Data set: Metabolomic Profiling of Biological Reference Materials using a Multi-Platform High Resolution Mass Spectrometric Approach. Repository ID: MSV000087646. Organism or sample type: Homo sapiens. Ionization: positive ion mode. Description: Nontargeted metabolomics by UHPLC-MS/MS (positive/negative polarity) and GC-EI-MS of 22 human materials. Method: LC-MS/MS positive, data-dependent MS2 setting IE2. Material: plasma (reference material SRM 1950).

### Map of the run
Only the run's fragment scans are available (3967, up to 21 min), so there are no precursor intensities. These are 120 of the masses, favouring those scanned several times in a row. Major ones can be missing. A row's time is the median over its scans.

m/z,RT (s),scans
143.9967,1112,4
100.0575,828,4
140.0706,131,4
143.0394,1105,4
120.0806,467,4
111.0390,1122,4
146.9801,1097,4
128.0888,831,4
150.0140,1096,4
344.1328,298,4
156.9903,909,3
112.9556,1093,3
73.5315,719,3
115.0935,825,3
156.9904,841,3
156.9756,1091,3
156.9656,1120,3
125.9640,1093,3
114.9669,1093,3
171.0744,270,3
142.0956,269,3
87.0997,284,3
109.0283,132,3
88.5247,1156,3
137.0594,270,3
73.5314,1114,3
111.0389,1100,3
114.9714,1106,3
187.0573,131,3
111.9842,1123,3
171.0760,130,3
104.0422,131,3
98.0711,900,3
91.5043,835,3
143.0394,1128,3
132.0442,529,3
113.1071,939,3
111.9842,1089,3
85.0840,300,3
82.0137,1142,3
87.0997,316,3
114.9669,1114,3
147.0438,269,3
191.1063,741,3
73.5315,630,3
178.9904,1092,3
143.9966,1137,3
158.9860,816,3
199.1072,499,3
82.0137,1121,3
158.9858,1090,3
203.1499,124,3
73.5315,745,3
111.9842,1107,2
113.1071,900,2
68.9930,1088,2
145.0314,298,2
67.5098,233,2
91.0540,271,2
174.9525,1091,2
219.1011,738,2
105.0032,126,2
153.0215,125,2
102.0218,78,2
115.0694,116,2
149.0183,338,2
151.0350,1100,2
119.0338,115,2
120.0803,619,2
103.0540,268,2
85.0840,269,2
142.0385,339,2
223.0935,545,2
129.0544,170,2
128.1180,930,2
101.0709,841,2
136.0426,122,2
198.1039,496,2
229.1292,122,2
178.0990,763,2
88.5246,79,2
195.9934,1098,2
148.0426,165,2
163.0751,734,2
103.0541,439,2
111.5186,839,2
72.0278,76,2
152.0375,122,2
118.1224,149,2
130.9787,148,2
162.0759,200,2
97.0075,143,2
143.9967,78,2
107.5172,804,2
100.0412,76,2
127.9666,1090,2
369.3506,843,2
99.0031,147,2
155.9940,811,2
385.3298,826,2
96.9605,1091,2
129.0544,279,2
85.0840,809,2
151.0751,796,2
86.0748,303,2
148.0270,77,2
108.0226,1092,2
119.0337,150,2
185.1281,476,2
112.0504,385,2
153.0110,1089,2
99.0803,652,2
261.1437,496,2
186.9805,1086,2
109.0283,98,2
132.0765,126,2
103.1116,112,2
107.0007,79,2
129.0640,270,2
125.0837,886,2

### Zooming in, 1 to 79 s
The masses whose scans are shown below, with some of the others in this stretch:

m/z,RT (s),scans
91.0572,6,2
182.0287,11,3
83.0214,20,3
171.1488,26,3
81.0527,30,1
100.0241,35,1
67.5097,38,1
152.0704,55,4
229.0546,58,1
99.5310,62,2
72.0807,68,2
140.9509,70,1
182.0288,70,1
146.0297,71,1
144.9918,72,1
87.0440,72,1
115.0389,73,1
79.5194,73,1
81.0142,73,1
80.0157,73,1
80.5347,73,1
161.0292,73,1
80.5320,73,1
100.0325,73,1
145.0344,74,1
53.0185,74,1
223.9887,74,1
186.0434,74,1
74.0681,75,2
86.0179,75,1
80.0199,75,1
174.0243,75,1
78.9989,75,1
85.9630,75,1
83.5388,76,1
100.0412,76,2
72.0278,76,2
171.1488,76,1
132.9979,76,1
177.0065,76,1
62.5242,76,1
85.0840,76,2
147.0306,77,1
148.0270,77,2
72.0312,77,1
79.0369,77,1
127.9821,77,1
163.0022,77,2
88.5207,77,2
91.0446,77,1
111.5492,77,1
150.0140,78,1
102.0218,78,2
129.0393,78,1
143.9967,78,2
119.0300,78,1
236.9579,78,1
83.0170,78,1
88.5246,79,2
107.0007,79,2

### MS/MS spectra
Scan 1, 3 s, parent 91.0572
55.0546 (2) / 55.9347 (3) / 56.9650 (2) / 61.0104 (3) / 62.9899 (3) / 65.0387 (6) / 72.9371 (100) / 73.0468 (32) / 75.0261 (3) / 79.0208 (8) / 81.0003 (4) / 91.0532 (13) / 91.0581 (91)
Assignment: Losses from the precursor: H2O to 73.0468.

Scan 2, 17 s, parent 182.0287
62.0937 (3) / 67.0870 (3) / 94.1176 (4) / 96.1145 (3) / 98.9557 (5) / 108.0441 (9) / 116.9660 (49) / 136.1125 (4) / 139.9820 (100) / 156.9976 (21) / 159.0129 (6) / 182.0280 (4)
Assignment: Likely inorganic or metal-containing ion. (p = 0.80)

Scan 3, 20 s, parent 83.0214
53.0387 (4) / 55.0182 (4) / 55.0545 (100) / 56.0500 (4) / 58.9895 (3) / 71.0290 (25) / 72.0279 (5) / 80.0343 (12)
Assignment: Best ion formula, uncertain: CH4N2NaO+. Some main peaks are unassigned, so the spectrum may be mixed.

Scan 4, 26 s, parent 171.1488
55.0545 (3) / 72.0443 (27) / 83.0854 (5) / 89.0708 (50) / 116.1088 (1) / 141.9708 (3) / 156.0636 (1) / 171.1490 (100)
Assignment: Ion C9H19N2O+, likely [M+H]+ of C9H18N2O; structure open. (p = 0.90).
Ranked candidates for C9H18N2O [M+H]+:
  3-Cyclohexyl-1,1-dimethylurea, CN(C)C(=O)NC1CCCCC1 28%
  not listed 72%
Annotated peaks:
  55.0545 C4H7+
  72.0443 C3H6NO+ loss of C6H13N
  83.0854 C6H11+ loss of C3H8N2O
  89.0708 C3H9N2O+ loss of C6H10
  171.1490 C9H19N2O+ (precursor)

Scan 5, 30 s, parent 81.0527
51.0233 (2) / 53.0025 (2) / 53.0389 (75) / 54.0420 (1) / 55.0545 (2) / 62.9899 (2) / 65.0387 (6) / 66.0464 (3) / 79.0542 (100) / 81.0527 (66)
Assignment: Not annotated.

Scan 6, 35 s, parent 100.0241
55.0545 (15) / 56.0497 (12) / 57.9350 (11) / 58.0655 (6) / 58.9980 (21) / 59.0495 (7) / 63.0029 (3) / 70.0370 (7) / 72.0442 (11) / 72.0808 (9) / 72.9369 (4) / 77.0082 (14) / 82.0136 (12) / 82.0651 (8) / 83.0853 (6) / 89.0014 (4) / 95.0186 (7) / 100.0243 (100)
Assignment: Losses from the precursor: H2O to 82.0136.

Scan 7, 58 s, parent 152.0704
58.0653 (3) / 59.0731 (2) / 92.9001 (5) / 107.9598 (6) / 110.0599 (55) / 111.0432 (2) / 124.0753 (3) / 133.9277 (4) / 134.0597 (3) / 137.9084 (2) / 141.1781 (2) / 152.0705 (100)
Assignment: Likely Acetaminophen, CC(=O)Nc1ccc(O)cc1 (C8H9NO2, [M+H]+). (p = 0.72).
Ranked candidates for C8H9NO2 [M+H]+:
  Acetaminophen, CC(=O)Nc1ccc(O)cc1 72%
  not listed 28%
Annotated peaks:
  110.0599 C6H8NO+ loss of C2H2O
  124.0753 C7H10NO+ loss of CO
  134.0597 C8H8NO+ loss of H2O
  152.0705 C8H10NO2+ (precursor)

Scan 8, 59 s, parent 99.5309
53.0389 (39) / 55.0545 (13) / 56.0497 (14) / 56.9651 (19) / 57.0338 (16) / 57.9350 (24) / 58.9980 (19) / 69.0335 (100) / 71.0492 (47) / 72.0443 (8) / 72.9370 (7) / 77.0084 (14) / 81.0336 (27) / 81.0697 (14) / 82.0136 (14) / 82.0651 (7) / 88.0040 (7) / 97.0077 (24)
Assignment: Unknown.

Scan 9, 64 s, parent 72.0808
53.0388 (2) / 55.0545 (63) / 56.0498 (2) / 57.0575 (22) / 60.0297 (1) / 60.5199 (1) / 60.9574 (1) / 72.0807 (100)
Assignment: Ion C4H10N+, likely [M+H]+ of C4H9N; structure open. (p = 0.92).
Ranked candidates:
  Pyrrolidine, C1CCNC1 as [M+H]+ 25%
  1-amino-2-methylpropan-2-ol, CC(C)(O)CN as [M+H-H2O]+ 5%
  not listed 70%
Annotated peaks:
  55.0545 C4H7+ loss of NH3
  72.0807 C4H10N+ (precursor)

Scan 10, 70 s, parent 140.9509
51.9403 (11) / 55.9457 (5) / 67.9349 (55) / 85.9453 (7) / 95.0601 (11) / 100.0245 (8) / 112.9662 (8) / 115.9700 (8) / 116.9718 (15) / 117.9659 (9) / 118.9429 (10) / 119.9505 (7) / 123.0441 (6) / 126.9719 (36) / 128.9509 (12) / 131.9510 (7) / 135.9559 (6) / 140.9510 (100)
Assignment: Likely inorganic or metal-containing ion. (p = 0.80)

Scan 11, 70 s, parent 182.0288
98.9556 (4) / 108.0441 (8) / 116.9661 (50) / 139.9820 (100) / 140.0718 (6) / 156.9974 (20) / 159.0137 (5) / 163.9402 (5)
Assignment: Likely inorganic or metal-containing ion. (p = 0.80)

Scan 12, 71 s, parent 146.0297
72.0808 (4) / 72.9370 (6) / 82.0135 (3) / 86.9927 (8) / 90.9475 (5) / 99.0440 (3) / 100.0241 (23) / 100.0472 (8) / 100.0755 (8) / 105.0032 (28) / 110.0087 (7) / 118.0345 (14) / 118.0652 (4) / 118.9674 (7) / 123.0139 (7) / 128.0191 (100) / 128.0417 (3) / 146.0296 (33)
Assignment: Reads as magnesium adduct ion (MgC3H8NO4+). A better scan would help confirm this. (p = 0.94)

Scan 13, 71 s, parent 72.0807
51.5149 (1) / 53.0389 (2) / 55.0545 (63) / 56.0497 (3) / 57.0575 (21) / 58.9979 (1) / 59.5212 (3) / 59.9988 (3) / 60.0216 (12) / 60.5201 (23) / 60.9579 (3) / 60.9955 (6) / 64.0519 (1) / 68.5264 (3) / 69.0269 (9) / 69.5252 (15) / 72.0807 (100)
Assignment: Ion C4H10N+, likely [M+H]+ of C4H9N; structure open. (p = 0.81).
Annotated peaks:
  55.0545 C4H7+ loss of NH3
  56.0497 C3H6N+ loss of CH4
  72.0807 C4H10N+ (precursor)

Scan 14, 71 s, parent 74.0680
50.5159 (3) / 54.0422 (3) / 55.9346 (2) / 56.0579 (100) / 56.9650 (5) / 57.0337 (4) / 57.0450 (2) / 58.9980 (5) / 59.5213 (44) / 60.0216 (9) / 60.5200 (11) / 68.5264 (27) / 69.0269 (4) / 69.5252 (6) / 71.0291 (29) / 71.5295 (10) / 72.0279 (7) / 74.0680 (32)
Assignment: Composition C4H9O+; not identified further. The selected precursor is its M+1 isotope peak.

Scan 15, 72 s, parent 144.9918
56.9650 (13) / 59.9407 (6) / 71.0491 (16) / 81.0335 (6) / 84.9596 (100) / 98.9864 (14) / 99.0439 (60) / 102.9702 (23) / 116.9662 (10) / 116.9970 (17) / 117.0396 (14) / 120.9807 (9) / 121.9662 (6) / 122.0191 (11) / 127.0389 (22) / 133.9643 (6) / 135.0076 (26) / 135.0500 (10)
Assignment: Losses from the precursor: CO to 116.9970, CH2O2 to 98.9864.

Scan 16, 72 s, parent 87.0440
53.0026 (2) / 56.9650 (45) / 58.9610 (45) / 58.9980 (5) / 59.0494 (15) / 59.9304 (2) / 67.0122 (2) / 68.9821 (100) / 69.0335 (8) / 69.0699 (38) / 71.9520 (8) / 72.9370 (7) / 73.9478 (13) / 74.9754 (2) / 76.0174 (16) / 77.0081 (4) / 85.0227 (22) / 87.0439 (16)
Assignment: Ion C4H7O2+, likely [M+H]+ of C4H6O2; structure open.

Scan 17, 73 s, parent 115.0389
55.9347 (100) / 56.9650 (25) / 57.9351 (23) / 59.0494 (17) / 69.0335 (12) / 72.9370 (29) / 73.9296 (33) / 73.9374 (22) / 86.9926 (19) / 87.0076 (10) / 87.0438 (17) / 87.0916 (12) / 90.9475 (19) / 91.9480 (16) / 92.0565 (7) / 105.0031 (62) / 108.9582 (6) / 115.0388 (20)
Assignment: Ion C5H7O3+, likely [M+H]+ of C5H6O3; structure open. Some main peaks are unassigned, so the spectrum may be mixed.

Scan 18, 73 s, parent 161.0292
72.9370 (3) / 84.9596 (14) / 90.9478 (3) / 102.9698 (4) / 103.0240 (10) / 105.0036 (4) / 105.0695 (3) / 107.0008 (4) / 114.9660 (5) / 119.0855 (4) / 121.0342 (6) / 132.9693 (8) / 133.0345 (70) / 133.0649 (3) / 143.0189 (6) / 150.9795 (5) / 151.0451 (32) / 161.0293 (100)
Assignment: Losses from the precursor: CO to 133.0345.

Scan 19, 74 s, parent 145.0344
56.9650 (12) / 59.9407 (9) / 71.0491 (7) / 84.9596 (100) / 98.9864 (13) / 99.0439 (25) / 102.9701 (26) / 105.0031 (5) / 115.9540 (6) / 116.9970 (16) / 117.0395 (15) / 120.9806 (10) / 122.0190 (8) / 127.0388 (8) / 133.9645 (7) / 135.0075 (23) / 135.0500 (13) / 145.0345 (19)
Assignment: Losses from the precursor: CO to 117.0395.

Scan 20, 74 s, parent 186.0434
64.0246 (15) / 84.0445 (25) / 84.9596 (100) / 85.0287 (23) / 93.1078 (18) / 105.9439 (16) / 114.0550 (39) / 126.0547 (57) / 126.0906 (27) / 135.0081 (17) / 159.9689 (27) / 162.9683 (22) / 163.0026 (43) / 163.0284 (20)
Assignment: Low-mass fragments fit 84.0445 C4H6NO+. Possible markers: 84.0445 (glutamate or glutamine fragment).

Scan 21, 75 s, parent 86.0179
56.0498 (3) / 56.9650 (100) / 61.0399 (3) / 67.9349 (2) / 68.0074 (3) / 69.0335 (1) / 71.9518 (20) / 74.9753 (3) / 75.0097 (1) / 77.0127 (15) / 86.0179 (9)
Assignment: Likely inorganic or metal-containing ion. (p = 0.80)

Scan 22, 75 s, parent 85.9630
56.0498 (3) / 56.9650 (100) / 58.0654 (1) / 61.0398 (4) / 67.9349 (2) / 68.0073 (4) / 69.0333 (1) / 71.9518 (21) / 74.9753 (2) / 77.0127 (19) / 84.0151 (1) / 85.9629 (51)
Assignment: Likely inorganic or metal-containing ion. (p = 0.80)

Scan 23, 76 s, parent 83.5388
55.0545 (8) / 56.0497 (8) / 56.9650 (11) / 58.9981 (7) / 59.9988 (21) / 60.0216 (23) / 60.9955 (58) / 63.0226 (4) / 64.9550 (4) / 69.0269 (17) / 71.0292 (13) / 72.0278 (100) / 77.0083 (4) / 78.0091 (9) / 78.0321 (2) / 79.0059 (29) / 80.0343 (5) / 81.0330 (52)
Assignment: Unknown.

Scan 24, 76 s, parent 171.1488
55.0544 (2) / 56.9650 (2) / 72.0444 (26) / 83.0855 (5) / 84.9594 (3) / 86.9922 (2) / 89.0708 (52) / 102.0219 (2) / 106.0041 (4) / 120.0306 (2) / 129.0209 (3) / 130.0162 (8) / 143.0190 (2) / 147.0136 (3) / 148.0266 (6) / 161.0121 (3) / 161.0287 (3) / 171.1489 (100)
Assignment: Ion C9H19N2O+, likely [M+H]+ of C9H18N2O; structure open. A better scan would help confirm this. (p = 0.88).
Annotated peaks:
  72.0444 C3H6NO+ loss of C6H13N
  83.0855 C6H11+ loss of C3H8N2O
  89.0708 C3H9N2O+ loss of C6H10
  171.1489 C9H19N2O+ (precursor)

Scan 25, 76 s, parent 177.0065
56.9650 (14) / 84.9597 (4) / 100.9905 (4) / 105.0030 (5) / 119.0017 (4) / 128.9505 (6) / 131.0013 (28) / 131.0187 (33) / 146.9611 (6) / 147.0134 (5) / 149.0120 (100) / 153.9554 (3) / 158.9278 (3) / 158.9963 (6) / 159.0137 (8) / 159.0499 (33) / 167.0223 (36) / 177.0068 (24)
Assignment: Losses from the precursor: CO to 149.0120, CH2O2 to 131.0013.

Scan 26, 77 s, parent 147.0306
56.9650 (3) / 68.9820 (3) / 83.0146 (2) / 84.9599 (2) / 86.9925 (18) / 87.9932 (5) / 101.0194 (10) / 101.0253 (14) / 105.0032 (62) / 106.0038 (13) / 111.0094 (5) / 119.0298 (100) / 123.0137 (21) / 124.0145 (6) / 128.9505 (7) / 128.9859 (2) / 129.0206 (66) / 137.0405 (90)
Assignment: Losses from the precursor: H2O to 129.0206, CH2O2 to 101.0253.

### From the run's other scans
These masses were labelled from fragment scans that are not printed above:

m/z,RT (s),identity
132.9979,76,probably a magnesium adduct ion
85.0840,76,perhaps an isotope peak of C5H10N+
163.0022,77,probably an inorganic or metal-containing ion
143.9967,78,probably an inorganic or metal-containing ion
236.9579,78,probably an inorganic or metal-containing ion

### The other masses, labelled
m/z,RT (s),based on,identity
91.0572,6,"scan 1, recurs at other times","no label (perhaps background, or a peak's tail)"
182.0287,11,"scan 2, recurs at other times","probably an inorganic or metal-containing ion (perhaps background, or a peak's tail)"
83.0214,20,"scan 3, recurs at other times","tentatively CH4N2NaO+ (the spectrum may be mixed) (perhaps background, or a peak's tail)"
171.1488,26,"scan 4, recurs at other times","probably C9H18N2O [M+H]+ (perhaps background, or a peak's tail)"
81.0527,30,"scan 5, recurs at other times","no label (perhaps background, or a peak's tail)"
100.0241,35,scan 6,no label
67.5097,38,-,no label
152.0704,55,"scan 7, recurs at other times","likely Acetaminophen, C8H9NO2 [M+H]+ (perhaps background, or a peak's tail)"
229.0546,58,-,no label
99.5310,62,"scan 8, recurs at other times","no label (perhaps background, or a peak's tail)"
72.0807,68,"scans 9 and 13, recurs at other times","probably C4H9N [M+H]+ (perhaps background, or a peak's tail)"
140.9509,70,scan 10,probably an inorganic or metal-containing ion
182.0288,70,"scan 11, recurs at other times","probably an inorganic or metal-containing ion (perhaps background, or a peak's tail)"
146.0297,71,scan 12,probably a magnesium adduct ion
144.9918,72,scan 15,no label
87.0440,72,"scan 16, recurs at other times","probably C4H6O2 [M+H]+ (perhaps background, or a peak's tail)"
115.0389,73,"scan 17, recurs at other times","probably C5H6O3 [M+H]+ (the spectrum may be mixed) (perhaps background, or a peak's tail)"
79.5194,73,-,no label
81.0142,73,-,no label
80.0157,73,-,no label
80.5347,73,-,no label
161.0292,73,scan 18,no label
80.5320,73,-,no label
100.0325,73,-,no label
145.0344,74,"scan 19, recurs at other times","no label (perhaps background, or a peak's tail)"
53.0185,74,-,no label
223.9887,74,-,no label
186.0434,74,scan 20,no label
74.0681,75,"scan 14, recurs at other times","perhaps an isotope peak of C4H9O+ (perhaps background, or a peak's tail)"
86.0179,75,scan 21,probably an inorganic or metal-containing ion
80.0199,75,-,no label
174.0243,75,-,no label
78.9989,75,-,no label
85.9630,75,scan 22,probably an inorganic or metal-containing ion
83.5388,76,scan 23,no label
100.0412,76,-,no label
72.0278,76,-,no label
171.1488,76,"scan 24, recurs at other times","probably C9H18N2O [M+H]+ (perhaps background, or a peak's tail)"
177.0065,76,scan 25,no label
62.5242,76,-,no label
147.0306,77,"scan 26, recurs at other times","no label (perhaps background, or a peak's tail)"
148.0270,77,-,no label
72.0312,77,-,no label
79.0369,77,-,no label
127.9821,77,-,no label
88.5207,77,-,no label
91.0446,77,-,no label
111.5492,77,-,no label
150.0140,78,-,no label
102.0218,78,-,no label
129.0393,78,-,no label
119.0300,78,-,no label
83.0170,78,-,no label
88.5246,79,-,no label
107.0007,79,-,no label